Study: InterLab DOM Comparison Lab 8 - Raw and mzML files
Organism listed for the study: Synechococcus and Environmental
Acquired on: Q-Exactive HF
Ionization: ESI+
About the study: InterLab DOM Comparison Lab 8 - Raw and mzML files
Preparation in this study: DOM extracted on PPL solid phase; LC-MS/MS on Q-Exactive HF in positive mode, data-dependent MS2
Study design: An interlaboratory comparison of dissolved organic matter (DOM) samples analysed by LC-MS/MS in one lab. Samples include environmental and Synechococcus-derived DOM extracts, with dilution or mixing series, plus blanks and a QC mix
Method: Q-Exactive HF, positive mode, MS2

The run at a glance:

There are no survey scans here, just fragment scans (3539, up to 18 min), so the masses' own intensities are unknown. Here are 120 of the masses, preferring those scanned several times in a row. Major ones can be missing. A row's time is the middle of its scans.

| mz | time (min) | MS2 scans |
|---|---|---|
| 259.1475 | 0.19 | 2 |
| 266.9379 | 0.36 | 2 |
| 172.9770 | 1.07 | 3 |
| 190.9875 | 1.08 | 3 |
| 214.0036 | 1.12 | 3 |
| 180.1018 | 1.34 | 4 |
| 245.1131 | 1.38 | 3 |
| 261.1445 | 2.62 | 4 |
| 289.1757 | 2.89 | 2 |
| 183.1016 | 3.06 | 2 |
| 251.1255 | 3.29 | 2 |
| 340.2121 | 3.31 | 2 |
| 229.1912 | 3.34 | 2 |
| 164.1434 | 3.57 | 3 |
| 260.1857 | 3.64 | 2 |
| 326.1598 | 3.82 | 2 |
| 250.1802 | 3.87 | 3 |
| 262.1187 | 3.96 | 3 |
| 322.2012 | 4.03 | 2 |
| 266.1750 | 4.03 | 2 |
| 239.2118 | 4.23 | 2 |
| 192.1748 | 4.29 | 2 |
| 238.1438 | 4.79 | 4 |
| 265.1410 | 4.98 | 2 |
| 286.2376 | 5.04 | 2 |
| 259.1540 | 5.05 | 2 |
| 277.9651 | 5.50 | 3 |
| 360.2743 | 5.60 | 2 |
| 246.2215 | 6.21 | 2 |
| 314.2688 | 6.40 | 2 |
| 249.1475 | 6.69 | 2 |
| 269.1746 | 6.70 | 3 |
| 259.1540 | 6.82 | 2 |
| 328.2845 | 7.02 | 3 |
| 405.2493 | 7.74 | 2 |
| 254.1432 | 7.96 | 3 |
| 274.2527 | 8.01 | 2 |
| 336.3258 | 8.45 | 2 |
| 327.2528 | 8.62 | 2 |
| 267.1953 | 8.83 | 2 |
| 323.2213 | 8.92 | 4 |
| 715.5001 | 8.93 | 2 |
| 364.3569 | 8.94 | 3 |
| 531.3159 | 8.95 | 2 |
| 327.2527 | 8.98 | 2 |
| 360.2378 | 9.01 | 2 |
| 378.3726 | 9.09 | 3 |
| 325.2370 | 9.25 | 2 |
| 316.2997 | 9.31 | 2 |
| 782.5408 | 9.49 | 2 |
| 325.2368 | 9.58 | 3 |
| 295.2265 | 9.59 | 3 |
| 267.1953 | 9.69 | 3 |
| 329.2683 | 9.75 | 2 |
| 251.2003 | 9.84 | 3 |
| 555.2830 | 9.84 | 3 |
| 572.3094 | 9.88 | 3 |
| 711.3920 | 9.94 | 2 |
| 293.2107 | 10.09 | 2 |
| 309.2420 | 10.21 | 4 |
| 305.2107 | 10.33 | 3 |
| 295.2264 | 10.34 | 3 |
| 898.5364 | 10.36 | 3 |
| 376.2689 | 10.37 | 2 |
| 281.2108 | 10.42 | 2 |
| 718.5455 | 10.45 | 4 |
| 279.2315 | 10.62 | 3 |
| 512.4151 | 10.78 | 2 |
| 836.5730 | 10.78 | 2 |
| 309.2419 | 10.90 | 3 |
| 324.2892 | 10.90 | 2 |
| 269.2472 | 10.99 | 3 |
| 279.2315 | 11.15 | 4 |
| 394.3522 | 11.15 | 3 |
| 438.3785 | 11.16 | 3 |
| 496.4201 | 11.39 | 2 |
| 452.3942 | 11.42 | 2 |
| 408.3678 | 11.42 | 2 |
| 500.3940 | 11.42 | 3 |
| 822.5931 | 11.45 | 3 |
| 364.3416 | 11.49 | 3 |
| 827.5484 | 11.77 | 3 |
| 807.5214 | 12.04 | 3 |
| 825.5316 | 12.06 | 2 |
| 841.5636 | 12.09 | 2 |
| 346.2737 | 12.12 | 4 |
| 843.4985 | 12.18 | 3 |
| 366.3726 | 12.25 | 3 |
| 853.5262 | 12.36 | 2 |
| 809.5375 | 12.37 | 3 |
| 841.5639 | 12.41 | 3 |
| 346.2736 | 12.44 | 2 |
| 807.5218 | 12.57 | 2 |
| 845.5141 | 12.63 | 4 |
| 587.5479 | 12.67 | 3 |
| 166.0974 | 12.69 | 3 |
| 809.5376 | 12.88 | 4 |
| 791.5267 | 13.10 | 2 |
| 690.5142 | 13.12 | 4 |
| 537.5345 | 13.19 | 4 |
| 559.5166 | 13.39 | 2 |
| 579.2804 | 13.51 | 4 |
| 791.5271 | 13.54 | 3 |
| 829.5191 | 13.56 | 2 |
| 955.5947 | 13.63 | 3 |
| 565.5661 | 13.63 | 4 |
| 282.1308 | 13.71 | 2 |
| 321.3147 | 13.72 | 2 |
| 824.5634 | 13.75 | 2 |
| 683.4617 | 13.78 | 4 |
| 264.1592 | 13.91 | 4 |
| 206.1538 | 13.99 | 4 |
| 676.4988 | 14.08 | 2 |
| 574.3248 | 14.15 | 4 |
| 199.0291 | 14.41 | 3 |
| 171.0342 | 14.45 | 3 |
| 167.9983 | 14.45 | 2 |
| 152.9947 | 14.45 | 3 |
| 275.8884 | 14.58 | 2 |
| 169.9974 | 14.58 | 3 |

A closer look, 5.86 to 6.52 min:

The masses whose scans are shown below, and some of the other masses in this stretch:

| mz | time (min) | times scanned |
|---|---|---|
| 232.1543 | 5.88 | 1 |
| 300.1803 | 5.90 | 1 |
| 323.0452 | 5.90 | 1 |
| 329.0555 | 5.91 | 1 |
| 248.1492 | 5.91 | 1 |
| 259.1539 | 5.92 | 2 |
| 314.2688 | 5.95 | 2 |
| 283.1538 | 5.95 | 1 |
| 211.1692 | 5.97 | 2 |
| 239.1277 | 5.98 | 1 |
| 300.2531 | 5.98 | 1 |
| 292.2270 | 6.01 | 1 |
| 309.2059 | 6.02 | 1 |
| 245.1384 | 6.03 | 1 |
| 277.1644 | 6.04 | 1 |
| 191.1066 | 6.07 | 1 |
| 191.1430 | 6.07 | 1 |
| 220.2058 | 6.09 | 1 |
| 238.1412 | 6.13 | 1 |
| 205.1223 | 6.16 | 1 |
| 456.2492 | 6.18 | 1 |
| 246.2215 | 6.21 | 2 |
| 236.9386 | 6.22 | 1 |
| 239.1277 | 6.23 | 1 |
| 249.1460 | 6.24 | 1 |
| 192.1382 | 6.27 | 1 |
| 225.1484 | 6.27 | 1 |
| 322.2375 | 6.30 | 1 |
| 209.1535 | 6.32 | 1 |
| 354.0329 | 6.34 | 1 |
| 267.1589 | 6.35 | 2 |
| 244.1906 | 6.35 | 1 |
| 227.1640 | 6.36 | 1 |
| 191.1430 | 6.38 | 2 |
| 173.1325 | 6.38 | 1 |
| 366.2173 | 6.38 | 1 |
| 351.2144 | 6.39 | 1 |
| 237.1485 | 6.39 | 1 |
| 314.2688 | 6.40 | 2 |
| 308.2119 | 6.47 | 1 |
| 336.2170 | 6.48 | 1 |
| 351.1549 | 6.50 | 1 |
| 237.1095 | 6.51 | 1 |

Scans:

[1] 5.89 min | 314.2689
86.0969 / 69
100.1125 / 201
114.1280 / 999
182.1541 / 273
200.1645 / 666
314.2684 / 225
The ion is C18H36NO3+. Estimated probability 0.99.
Annotated peaks: 86.0969 C5H12N+; 100.1125 C6H14N+; 114.1280 C7H16N+; 182.1541 C11H20NO+; 200.1645 C11H22NO2+; 314.2684 C18H36NO3+ (precursor)

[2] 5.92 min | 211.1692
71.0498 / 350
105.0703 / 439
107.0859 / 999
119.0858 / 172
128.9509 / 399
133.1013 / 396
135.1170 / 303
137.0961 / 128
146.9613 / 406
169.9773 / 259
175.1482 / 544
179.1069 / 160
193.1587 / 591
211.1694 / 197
The ion is C13H23O2+. Estimated probability 1.00.
Annotated peaks: 71.0498 C4H7O+; 105.0703 C8H9+; 107.0859 C8H11+; 133.1013 C10H13+; 135.1170 C10H15+ (C3H8O2 lost); 137.0961 C9H13O+ (C4H10O lost); 175.1482 C13H19+ (2 H2O lost); 193.1587 C13H21O+ (H2O lost); 211.1694 C13H23O2+ (precursor)

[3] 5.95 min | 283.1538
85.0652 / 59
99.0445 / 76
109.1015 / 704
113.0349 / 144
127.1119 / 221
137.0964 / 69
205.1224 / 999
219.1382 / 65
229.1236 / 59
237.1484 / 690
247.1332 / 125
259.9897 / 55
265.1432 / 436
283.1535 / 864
Ion C15H23O5+, likely [M+H]+ of C15H22O5; structure open. Estimated probability 0.89.
Candidates for C15H22O5 [M+H]+, with the chance of each: 6% artemisinin, CC1CCC2C(C)C(=O)OC3OC4(C)CCC1C32OO4; 5% CCC1C(=O)OC2OC3(C)CCC4CCCC1C42OO3; 4% CC1CCC2C(C)(C=O)OC3OC4(C)CCC1C32OO4; 85% not listed
Annotated peaks: 85.0652 C5H9O+; 99.0445 C5H7O2+; 109.1015 C8H13+; 127.1119 C8H15O+; 137.0964 C9H13O+; 205.1224 C13H17O2+ (C2H6O3 lost); 219.1382 C14H19O2+ (CH2O2 + H2O lost); 229.1236 C15H17O2+ (3 H2O lost); 237.1484 C14H21O3+ (CH2O2 lost); 247.1332 C15H19O3+ (2 H2O lost); 265.1432 C15H21O4+ (H2O lost); 283.1535 C15H23O5+ (precursor)

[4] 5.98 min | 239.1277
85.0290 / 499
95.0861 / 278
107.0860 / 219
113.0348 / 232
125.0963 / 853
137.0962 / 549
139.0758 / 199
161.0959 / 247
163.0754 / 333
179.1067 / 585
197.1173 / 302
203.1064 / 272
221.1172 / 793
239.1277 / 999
Ion C13H19O4+, likely [M+H]+ of C13H18O4; structure open. Estimated probability 0.95.
Annotated peaks: 85.0290 C4H5O2+; 95.0861 C7H11+; 107.0860 C8H11+; 125.0963 C8H13O+; 137.0962 C9H13O+; 139.0758 C8H11O2+; 161.0959 C11H13O+ (C2H6O3 lost); 163.0754 C10H11O2+ (C3H8O2 lost); 179.1067 C11H15O2+ (C2H4O2 lost); 197.1173 C11H17O3+ (C2H2O lost); 203.1064 C13H15O2+ (2 H2O lost); 221.1172 C13H17O3+ (H2O lost); 239.1277 C13H19O4+ (precursor)

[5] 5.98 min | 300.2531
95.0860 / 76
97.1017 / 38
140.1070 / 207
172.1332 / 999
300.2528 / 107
The ion is C17H34NO3+. Estimated probability 0.95.
Annotated peaks: 95.0860 C7H11+; 140.1070 C8H14NO+; 172.1332 C9H18NO2+; 300.2528 C17H34NO3+ (precursor)

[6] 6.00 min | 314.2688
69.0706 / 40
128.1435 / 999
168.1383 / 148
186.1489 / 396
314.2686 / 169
The ion is C18H36NO3+. Estimated probability 0.99.
Annotated peaks: 69.0706 C5H9+; 128.1435 C8H18N+; 168.1383 C10H18NO+; 186.1489 C10H20NO2+; 314.2686 C18H36NO3+ (precursor)

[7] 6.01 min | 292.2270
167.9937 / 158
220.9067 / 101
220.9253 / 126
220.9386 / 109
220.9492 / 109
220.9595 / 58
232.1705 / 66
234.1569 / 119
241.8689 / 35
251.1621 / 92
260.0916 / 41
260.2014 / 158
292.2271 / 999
The ion is C18H30NO2+. This scan alone may not settle the call.

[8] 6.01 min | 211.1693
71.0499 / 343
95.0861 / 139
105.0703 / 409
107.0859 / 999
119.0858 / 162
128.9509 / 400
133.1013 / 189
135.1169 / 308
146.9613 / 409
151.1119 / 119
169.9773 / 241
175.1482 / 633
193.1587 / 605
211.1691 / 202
The ion is C13H23O2+. Estimated probability 1.00.
Annotated peaks: 71.0499 C4H7O+; 95.0861 C7H11+; 105.0703 C8H9+; 107.0859 C8H11+; 133.1013 C10H13+; 135.1169 C10H15+ (C3H8O2 lost); 151.1119 C10H15O+ (C3H8O lost); 175.1482 C13H19+ (2 H2O lost); 193.1587 C13H21O+ (H2O lost); 211.1691 C13H23O2+ (precursor)

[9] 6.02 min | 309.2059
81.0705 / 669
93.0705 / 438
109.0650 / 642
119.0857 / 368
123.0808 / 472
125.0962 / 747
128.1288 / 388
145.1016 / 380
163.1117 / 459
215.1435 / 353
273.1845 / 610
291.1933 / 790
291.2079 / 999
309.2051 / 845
The ion is C18H29O4+. Estimated probability 0.93.
Candidates, with the chance of each: 8% 9-L1-PhytoP (LMFA02030005), CCC1=C(C=CC(O)CCCCCCCC(=O)O)CCC1=O as [M+H]+; 8% C=CCC1OC2OC3(C)CCC4C(C)CCC(C1C)C24OO3 as [M+H]+; 4% CCC1C(=O)CC(O)C1C=CC(O)CCCCCCCC(=O)O as [M+H-H2O]+; 80% not listed
Annotated peaks: 81.0705 C6H9+; 93.0705 C7H9+; 109.0650 C7H9O+; 119.0857 C9H11+; 123.0808 C8H11O+; 125.0962 C8H13O+; 145.1016 C11H13+; 163.1117 C11H15O+; 215.1435 C15H19O+; 273.1845 C18H25O2+ (2 H2O lost); 309.2051 C18H29O4+ (precursor)

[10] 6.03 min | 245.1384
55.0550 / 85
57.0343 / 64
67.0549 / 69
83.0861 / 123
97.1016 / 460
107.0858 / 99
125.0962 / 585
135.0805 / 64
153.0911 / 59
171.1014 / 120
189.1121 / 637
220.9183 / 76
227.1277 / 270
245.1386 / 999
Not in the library, but it fragments like Diethyl 2-methyl-3-oxosuccinate (CCOC(=O)C(=O)C(C)C(=O)OCC) offset by +42.0470 = +C3H6. Likely C12H20O5, observed as [M+H]+. The link is tentative.
Annotated peaks: 55.0550 C4H7+; 57.0343 C3H5O+; 67.0549 C5H7+; 83.0861 C6H11+; 97.1016 C7H13+; 107.0858 C8H11+; 125.0962 C8H13O+; 135.0805 C9H11O+; 153.0911 C9H13O2+ (C3H8O3 lost); 171.1014 C9H15O3+ (C3H6O2 lost); 189.1121 C9H17O4+ (C3H4O lost); 245.1386 C12H21O5+ (precursor)

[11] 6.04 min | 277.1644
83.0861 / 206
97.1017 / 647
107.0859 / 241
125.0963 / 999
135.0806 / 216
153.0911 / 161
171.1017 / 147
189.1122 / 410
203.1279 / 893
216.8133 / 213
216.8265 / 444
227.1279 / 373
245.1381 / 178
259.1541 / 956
Ion C13H25O6+, likely [M+H]+ of C13H24O6; structure open. Estimated probability 0.98.
Candidates for C13H24O6 [M+H]+, with the chance of each: 14% 9-O-(2,3-dihydroxypropyl) 1-O-methyl nonanedioate, COC(=O)CCCCCCCC(=O)OCC(O)CO (in silico); 86% not listed
Annotated peaks: 83.0861 C6H11+; 97.1017 C7H13+; 107.0859 C8H11+; 125.0963 C8H13O+; 135.0806 C9H11O+; 171.1017 C9H15O3+; 189.1122 C9H17O4+ (C4H8O2 lost); 203.1279 C10H19O4+ (C3H6O2 lost); 227.1279 C12H19O4+; 245.1381 C12H21O5+ (CH4O lost); 259.1541 C13H23O5+ (H2O lost)

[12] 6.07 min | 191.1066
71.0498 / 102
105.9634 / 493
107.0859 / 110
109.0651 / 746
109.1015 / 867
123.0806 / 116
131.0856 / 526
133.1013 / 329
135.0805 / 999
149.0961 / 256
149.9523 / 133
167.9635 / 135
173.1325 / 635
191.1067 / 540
The ion is C12H15O2+. Estimated probability 1.00.
Annotated peaks: 71.0498 C4H7O+; 107.0859 C8H11+ (C4H4O2 lost); 109.0651 C7H9O+ (C5H6O lost); 109.1015 C8H13+ (C4H2O2 lost); 123.0806 C8H11O+ (C4H4O lost); 131.0856 C10H11+ (C2H4O2 lost); 133.1013 C10H13+ (C2H2O2 lost); 135.0805 C9H11O+ (C3H4O lost); 149.0961 C10H13O+ (C2H2O lost); 191.1067 C12H15O2+ (precursor)

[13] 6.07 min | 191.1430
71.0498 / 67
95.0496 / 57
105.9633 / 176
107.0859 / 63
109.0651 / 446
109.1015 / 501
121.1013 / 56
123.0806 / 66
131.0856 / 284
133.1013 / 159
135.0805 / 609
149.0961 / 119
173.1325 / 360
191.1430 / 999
The ion is C13H19O+. Estimated probability 1.00.
Candidates for C13H18O [M+H]+, with the chance of each: 23% 4-(2,6,6-trimethylcyclohex-2-en-1-ylidene)but-3-en-2-one, CC(=O)C=C=C1C(C)=CCCC1(C)C; 8% 4-(6,6-dimethyl-2-bicyclo[3.1.1]hept-2-enyl)but-3-en-2-one, CC(=O)C=CC1=CCC2CC1C2(C)C; 69% not listed
Annotated peaks: 71.0498 C4H7O+; 95.0496 C6H7O+ (C7H12 lost); 107.0859 C8H11+ (C5H8O lost); 109.0651 C7H9O+ (C6H10 lost); 109.1015 C8H13+ (C5H6O lost); 121.1013 C9H13+ (C4H6O lost); 123.0806 C8H11O+ (C5H8 lost); 131.0856 C10H11+ (C3H8O lost); 133.1013 C10H13+ (C3H6O lost); 135.0805 C9H11O+ (C4H8 lost); 149.0961 C10H13O+ (C3H6 lost); 173.1325 C13H17+ (H2O lost); 191.1430 C13H19O+ (precursor)

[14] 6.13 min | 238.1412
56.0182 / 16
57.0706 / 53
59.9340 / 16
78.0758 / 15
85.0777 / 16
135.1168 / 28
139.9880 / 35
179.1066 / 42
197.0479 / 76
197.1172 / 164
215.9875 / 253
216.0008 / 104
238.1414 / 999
No annotation.

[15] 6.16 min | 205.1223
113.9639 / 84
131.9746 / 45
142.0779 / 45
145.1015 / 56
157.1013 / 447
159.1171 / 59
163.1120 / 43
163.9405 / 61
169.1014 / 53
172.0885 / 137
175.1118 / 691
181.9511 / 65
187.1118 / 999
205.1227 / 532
The ion is C13H17O2+. Estimated probability 1.00.
Annotated peaks: 145.1015 C11H13+ (C2H4O2 lost); 157.1013 C12H13+ (CH4O2 lost); 159.1171 C12H15+ (CH2O2 lost); 163.1120 C11H15O+ (C2H2O lost); 169.1014 C13H13+ (2 H2O lost); 172.0885 C12H12O+•; 175.1118 C12H15O+ (CH2O lost); 187.1118 C13H15O+ (H2O lost); 205.1227 C13H17O2+ (precursor)

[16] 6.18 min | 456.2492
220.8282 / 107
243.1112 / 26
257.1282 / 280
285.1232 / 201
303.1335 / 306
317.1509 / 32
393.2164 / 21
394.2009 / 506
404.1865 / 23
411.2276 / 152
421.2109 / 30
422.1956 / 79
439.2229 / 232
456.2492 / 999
The ion is C25H34N3O5+. Estimated probability 0.99.
Annotated peaks: 257.1282 C15H17N2O2+; 285.1232 C16H17N2O3+; 303.1335 C16H19N2O4+; 317.1509 C17H21N2O4+; 394.2009 C24H28NO4+ (CH6N2O lost); 411.2276 C24H31N2O4+ (CH3NO lost); 439.2229 C25H31N2O5+ (NH3 lost); 456.2492 C25H34N3O5+ (precursor)

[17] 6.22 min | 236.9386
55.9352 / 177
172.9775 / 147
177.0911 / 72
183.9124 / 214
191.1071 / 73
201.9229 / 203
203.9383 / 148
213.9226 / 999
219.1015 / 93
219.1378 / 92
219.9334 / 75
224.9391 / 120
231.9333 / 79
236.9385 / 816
Reads as inorganic or metal-containing ion. Estimated probability 0.80.

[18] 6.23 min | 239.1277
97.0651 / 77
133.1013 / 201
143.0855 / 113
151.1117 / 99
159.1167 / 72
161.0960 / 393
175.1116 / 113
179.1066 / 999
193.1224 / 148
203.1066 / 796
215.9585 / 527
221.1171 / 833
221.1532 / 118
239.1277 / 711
Ion C13H19O4+, likely [M+H]+ of C13H18O4; structure open. Estimated probability 0.84.
Annotated peaks: 97.0651 C6H9O+; 133.1013 C10H13+; 143.0855 C11H11+; 151.1117 C10H15O+ (C3H4O3 lost); 159.1167 C12H15+ (CH4O4 lost); 161.0960 C11H13O+ (C2H6O3 lost); 175.1116 C12H15O+ (CH2O2 + H2O lost); 179.1066 C11H15O2+ (C2H4O2 lost); 193.1224 C12H17O2+ (CH2O2 lost); 203.1066 C13H15O2+ (2 H2O lost); 221.1171 C13H17O3+ (H2O lost); 239.1277 C13H19O4+ (precursor)

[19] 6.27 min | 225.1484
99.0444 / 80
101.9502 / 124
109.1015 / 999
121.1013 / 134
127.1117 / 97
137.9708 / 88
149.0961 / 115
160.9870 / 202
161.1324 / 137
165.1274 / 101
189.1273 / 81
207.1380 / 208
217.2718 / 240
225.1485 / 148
The ion is C13H21O3+. Estimated probability 1.00.
Annotated peaks: 99.0444 C5H7O2+; 109.1015 C8H13+; 121.1013 C9H13+; 127.1117 C8H15O+ (C5H6O2 lost); 149.0961 C10H13O+ (C3H8O2 lost); 161.1324 C12H17+ (CH2O2 + H2O lost); 165.1274 C11H17O+ (C2H4O2 lost); 189.1273 C13H17O+ (2 H2O lost); 207.1380 C13H19O2+ (H2O lost); 225.1485 C13H21O3+ (precursor)

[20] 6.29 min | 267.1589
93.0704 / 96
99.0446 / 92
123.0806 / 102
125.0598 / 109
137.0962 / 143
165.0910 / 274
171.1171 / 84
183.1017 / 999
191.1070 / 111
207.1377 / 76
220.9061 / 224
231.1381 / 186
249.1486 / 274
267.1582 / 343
The ion is C15H23O4+. Estimated probability 1.00.
Annotated peaks: 93.0704 C7H9+; 99.0446 C5H7O2+; 123.0806 C8H11O+; 125.0598 C7H9O2+; 137.0962 C9H13O+; 165.0910 C10H13O2+; 171.1171 C13H15+; 183.1017 C10H15O3+ (C5H8O lost); 191.1070 C12H15O2+ (C3H8O2 lost); 207.1377 C13H19O2+ (C2H4O2 lost); 231.1381 C15H19O2+ (2 H2O lost); 249.1486 C15H21O3+ (H2O lost); 267.1582 C15H23O4+ (precursor)

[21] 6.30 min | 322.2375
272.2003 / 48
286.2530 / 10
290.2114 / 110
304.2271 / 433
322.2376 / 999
Ion C19H32NO3+, likely [M+H]+ of C19H31NO3; structure open. Estimated probability 0.97.
Candidates for C19H31NO3 [M+H]+, with the chance of each: 10% Penicolinate D, COC(=O)c1ccc(CCCCCCCCCCC(C)O)cn1; 3% CCCCCCCCC1CCC(O)c2[nH]c(C)c(OC)c(=O)c21; 87% not listed
Annotated peaks: 290.2114 C18H28NO2+ (CH4O lost); 304.2271 C19H30NO2+ (H2O lost); 322.2376 C19H32NO3+ (precursor)

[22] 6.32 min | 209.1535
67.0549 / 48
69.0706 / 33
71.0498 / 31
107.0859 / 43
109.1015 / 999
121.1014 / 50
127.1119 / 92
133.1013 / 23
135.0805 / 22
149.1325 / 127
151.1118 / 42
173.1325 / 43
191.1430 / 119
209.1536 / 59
The ion is C13H21O2+. Estimated probability 1.00.
Annotated peaks: 67.0549 C5H7+; 107.0859 C8H11+; 109.1015 C8H13+; 121.1014 C9H13+ (C4H8O2 lost); 127.1119 C8H15O+ (C5H6O lost); 149.1325 C11H17+ (C2H4O2 lost); 151.1118 C10H15O+ (C3H6O lost); 173.1325 C13H17+ (2 H2O lost); 191.1430 C13H19O+ (H2O lost); 209.1536 C13H21O2+ (precursor)

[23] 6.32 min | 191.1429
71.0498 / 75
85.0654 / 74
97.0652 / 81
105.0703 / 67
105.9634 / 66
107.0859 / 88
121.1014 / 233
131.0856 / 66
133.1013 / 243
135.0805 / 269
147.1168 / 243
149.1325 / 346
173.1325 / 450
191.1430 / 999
The ion is C13H19O+. Estimated probability 1.00.
Annotated peaks: 71.0498 C4H7O+; 85.0654 C5H9O+; 97.0652 C6H9O+ (C7H10 lost); 105.0703 C8H9+ (C5H10O lost); 107.0859 C8H11+ (C5H8O lost); 121.1014 C9H13+ (C4H6O lost); 131.0856 C10H11+ (C3H8O lost); 133.1013 C10H13+ (C3H6O lost); 135.0805 C9H11O+ (C4H8 lost); 147.1168 C11H15+ (C2H4O lost); 149.1325 C11H17+ (C2H2O lost); 173.1325 C13H17+ (H2O lost); 191.1430 C13H19O+ (precursor)

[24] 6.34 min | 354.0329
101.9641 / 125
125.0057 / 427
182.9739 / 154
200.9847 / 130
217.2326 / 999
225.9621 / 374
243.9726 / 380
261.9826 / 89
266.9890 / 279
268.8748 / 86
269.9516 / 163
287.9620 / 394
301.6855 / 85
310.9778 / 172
Reads as inorganic or metal-containing ion. Estimated probability 0.80.

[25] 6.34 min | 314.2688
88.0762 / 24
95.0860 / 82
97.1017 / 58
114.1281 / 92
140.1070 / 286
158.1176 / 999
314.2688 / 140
The ion is C18H36NO3+. Estimated probability 1.00.
Annotated peaks: 95.0860 C7H11+; 97.1017 C7H13+; 114.1281 C7H16N+; 140.1070 C8H14NO+; 158.1176 C8H16NO2+; 314.2688 C18H36NO3+ (precursor)

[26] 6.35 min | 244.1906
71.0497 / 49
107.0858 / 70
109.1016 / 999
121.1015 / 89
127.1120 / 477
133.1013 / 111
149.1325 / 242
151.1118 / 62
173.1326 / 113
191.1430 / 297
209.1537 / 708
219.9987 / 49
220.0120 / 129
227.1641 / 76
Ion C13H26NO3+, likely [M+NH4]+ of C13H22O3; structure open. Estimated probability 0.97.
Annotated peaks: 71.0497 C4H7O+; 107.0858 C8H11+; 109.1016 C8H13+; 121.1015 C9H13+; 127.1120 C8H15O+; 133.1013 C10H13+; 149.1325 C11H17+; 151.1118 C10H15O+; 173.1326 C13H17+; 191.1430 C13H19O+ (2 H2O + NH3 lost); 209.1537 C13H21O2+ (H2O + NH3 lost); 227.1641 C13H23O3+ (NH3 lost)

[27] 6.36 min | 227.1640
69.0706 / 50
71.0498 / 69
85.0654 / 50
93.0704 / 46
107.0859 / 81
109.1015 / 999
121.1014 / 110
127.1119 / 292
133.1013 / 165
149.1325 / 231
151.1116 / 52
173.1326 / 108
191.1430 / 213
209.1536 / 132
Comes out with scan 26, and the two masses fit one molecule, C13H22O3, as [M+NH4]+ there and [M+H]+ here. So this ion is probably C13H23O3+.
Annotated peaks: 69.0706 C5H9+; 71.0498 C4H7O+; 85.0654 C5H9O+; 93.0704 C7H9+; 107.0859 C8H11+; 109.1015 C8H13+; 121.1014 C9H13+; 127.1119 C8H15O+; 133.1013 C10H13+; 149.1325 C11H17+ (C2H6O3 lost); 151.1116 C10H15O+ (C3H8O2 lost); 173.1326 C13H17+ (3 H2O lost); 191.1430 C13H19O+ (2 H2O lost); 209.1536 C13H21O2+ (H2O lost)

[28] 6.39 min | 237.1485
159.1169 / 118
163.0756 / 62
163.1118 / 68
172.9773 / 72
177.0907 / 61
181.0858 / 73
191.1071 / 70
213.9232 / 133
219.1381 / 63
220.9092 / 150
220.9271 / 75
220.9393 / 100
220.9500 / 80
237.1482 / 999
The ion is C14H21O3+. Estimated probability 0.95.
Annotated peaks: 159.1169 C12H15+ (C2H6O3 lost); 163.0756 C10H11O2+ (C4H10O lost); 163.1118 C11H15O+ (C3H6O2 lost); 177.0907 C11H13O2+ (C3H8O lost); 181.0858 C10H13O3+ (C4H8 lost); 191.1071 C12H15O2+ (C2H6O lost); 219.1381 C14H19O2+ (H2O lost); 237.1482 C14H21O3+ (precursor)

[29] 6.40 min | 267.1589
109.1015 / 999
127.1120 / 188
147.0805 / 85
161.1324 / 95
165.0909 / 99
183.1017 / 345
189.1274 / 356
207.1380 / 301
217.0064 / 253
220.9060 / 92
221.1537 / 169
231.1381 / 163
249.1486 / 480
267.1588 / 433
The ion is C15H23O4+. Estimated probability 1.00.
Annotated peaks: 109.1015 C8H13+; 127.1120 C8H15O+; 147.0805 C10H11O+; 161.1324 C12H17+; 165.0909 C10H13O2+; 183.1017 C10H15O3+ (C5H8O lost); 189.1274 C13H17O+ (C2H6O3 lost); 207.1380 C13H19O2+ (C2H4O2 lost); 221.1537 C14H21O2+ (CH2O2 lost); 231.1381 C15H19O2+ (2 H2O lost); 249.1486 C15H21O3+ (H2O lost); 267.1588 C15H23O4+ (precursor)

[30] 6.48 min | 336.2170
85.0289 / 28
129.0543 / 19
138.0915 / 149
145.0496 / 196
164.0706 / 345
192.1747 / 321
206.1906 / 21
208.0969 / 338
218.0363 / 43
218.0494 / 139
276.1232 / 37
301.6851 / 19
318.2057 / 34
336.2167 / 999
Ion C19H30NO4+, likely [M+H]+ of C19H29NO4; structure open. Estimated probability 0.83.
Annotated peaks: 85.0289 C4H5O2+; 129.0543 C6H9O3+; 138.0915 C8H12NO+; 145.0496 C6H9O4+; 164.0706 C9H10NO2+; 192.1747 C13H22N+; 206.1906 C14H24N+; 208.0969 C11H14NO3+; 336.2167 C19H30NO4+ (precursor)

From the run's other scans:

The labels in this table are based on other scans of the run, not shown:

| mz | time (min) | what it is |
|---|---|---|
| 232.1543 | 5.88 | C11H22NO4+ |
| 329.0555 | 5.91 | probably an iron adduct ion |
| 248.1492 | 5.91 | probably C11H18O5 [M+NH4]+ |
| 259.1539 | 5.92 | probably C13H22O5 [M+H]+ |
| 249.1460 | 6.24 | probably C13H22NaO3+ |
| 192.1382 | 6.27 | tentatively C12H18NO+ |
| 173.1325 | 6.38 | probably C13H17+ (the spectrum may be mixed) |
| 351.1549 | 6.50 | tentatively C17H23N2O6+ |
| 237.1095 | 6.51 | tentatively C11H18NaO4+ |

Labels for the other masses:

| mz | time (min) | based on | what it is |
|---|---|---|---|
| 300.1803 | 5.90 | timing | probably [M+NH4]+ of the molecule that gives 283.1538 (C15H22O5) |
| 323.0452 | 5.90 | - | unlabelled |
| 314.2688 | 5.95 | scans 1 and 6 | C18H36NO3+ |
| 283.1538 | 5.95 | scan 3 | probably C15H22O5 [M+H]+ |
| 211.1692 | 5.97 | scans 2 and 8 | C13H23O2+ |
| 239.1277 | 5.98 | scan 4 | probably C13H18O4 [M+H]+ |
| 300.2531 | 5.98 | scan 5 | C17H34NO3+ |
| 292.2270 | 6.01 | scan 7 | probably C18H30NO2+ |
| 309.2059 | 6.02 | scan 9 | C18H29O4+ |
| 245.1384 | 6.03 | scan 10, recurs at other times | probably C12H20O5 [M+H]+ (perhaps background, or a peak's tail) |
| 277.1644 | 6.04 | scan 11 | probably C13H24O6 [M+H]+ |
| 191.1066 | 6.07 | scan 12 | C12H15O2+ |
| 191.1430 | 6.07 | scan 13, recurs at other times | C13H19O+ (perhaps background, or a peak's tail) |
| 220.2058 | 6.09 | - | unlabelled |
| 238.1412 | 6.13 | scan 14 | unlabelled |
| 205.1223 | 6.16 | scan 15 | C13H17O2+ |
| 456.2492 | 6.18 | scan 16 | C25H34N3O5+ |
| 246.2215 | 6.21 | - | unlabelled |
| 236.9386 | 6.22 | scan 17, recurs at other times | probably an inorganic or metal-containing ion (perhaps background, or a peak's tail) |
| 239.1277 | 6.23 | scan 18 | probably C13H18O4 [M+H]+ |
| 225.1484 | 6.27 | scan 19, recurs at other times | C13H21O3+ (perhaps background, or a peak's tail) |
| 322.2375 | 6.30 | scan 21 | probably C19H31NO3 [M+H]+ |
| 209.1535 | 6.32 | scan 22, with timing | probably [M+H-H2O]+ of the molecule that gives 227.1640 (C13H22O3) |
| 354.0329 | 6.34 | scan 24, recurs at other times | probably an inorganic or metal-containing ion (perhaps background, or a peak's tail) |
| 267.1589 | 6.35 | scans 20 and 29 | C15H23O4+ |
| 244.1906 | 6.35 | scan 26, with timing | probably [M+NH4]+ of the molecule that gives 227.1640 (C13H22O3) |
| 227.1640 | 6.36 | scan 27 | probably C13H22O3 [M+H]+ |
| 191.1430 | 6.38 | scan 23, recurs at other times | C13H19O+ (perhaps background, or a peak's tail) |
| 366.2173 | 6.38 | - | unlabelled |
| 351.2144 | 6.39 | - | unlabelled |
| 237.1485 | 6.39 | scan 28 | C14H21O3+ |
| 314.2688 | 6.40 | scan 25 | C18H36NO3+ |
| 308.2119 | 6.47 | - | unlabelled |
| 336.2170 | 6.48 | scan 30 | probably C19H29NO4 [M+H]+ |

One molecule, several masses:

- At 5.95 min, 2 masses probably come from one molecule, C15H22O5: 283.1538 [M+H]+ and 300.1803 [M+NH4]+.
- At 6.36 min, 3 masses probably come from one molecule, C13H22O3: 227.1640 [M+H]+, 244.1906 [M+NH4]+ and 209.1535 [M+H-H2O]+.